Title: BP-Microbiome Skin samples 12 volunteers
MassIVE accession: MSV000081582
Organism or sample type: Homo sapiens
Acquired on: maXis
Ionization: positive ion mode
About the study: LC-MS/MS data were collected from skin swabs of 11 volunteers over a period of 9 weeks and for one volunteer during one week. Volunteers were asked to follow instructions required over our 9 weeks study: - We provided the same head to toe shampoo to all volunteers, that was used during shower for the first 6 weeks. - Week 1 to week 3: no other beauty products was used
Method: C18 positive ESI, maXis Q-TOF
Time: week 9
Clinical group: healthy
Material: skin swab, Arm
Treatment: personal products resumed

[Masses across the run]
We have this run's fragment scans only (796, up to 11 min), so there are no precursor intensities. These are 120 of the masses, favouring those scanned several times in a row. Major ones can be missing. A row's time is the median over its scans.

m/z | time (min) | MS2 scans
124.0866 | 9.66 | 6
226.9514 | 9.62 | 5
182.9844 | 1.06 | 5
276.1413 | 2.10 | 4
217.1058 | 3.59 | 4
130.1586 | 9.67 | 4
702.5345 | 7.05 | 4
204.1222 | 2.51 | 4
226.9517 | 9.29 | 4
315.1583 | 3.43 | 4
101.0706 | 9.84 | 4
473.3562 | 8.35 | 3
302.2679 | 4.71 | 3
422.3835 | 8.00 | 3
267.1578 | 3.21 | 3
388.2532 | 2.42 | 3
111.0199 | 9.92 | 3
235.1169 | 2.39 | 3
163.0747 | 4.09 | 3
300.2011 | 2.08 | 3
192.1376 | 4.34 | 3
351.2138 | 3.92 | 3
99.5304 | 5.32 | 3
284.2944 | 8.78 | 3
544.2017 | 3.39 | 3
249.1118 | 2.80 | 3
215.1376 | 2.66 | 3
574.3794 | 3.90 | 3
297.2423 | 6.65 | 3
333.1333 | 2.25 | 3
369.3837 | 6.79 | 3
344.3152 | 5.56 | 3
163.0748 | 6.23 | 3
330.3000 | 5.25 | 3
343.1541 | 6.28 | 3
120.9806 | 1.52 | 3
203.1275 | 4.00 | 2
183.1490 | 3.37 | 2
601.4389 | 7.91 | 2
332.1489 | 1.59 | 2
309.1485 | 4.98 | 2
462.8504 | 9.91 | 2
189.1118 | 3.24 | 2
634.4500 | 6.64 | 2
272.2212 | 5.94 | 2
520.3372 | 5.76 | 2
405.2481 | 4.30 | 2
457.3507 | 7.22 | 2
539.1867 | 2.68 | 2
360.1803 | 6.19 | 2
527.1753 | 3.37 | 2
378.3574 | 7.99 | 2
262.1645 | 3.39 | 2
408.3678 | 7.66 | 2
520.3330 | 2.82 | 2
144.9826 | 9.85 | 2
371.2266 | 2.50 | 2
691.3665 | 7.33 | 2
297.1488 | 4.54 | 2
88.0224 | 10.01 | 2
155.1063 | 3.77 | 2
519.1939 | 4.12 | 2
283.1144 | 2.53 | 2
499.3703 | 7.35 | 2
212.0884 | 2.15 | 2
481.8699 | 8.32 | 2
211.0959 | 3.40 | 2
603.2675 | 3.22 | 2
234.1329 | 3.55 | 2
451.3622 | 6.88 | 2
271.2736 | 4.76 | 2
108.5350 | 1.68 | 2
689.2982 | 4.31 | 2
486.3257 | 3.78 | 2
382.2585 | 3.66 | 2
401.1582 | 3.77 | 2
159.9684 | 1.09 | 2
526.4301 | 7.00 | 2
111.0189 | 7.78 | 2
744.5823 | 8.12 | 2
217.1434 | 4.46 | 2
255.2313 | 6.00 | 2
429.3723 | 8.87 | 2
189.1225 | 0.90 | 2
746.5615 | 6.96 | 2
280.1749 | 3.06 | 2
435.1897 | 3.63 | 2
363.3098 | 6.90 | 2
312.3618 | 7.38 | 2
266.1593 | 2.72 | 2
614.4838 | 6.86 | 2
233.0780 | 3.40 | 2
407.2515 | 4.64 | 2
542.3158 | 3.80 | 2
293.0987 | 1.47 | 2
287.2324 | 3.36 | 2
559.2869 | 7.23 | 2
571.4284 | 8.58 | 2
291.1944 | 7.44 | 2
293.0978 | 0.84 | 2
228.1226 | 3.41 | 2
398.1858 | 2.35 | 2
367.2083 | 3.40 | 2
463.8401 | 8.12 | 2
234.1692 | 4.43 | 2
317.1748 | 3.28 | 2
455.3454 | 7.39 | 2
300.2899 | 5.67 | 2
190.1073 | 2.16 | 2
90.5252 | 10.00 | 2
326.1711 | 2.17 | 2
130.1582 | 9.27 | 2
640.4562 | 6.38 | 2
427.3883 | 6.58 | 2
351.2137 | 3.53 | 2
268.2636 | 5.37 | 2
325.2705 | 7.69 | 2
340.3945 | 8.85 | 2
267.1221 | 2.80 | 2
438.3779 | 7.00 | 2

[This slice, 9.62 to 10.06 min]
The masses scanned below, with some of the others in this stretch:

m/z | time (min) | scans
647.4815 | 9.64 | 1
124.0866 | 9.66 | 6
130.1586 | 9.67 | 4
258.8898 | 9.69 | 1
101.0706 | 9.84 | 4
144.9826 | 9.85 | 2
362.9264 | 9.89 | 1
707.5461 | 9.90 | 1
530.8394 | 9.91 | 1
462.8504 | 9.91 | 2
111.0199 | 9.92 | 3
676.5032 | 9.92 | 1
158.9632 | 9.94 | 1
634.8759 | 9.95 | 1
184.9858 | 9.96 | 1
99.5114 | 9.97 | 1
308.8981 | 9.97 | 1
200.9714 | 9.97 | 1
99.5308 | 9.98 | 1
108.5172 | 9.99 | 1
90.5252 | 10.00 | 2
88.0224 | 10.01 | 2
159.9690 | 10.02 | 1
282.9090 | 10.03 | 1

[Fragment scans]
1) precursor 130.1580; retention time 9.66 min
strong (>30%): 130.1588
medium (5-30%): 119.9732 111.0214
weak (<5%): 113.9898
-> Tentative composition C8H20N+. This scan alone may not settle the call.

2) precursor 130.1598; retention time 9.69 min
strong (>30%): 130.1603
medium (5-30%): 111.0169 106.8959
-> Composition C8H20N+; not identified further. This scan alone may not settle the call.

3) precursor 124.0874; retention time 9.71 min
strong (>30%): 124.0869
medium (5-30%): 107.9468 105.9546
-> Tentative composition C6H10N3+. This scan alone may not settle the call.

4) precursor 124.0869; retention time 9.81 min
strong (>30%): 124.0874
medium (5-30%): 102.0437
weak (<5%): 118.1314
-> Tentative composition C6H10N3+. This scan alone may not settle the call.

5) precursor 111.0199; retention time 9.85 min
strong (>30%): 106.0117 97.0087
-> Tentative composition C2H8O3P+. This scan alone may not settle the call.

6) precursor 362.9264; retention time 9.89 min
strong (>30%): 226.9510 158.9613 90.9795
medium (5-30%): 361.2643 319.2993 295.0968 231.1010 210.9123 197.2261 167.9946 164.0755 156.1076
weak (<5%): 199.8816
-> Likely salt cluster ion. Estimated probability 0.80.

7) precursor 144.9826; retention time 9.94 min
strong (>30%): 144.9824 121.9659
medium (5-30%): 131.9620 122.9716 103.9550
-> Tentative composition C5H2N2NaS+. This scan alone may not settle the call. Some main peaks are unassigned, so the spectrum may be mixed.

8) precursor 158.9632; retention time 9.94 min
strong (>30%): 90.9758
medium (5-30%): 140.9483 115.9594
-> Likely salt cluster ion. This scan alone may not settle the call. Estimated probability 0.74.

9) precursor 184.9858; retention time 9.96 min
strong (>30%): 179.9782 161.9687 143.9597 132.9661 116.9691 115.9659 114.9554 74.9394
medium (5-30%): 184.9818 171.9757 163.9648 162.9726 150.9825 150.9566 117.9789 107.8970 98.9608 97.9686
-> Likely inorganic or metal-containing ion. Estimated probability 0.80.

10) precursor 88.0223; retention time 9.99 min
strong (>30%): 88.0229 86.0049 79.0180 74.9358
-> Composition C3H6NS+; not identified further. This scan alone may not settle the call.

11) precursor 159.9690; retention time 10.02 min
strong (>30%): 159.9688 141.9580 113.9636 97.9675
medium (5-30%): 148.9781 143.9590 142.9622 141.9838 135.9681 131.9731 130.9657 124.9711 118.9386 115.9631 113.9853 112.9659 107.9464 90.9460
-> Likely inorganic or metal-containing ion. This scan alone may not settle the call. Estimated probability 0.78.

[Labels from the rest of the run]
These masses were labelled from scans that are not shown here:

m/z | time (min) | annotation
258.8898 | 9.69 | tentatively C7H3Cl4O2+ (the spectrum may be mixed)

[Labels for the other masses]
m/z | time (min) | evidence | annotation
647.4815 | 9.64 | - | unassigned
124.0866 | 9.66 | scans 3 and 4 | tentatively C6H10N3+
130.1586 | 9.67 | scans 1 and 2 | tentatively C8H20N+
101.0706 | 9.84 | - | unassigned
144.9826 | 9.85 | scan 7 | tentatively C5H2N2NaS+ (the spectrum may be mixed)
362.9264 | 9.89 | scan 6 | probably a salt cluster ion
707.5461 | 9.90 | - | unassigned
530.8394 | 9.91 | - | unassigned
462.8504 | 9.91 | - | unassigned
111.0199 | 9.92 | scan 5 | tentatively C2H8O3P+
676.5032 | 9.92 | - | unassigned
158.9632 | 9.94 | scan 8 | probably a salt cluster ion
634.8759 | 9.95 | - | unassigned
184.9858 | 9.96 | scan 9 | probably an inorganic or metal-containing ion
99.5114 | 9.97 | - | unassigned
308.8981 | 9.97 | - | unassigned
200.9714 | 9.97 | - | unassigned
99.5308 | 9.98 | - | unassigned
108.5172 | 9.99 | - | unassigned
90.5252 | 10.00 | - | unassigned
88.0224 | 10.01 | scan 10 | probably C3H6NS+
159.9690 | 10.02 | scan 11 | probably an inorganic or metal-containing ion
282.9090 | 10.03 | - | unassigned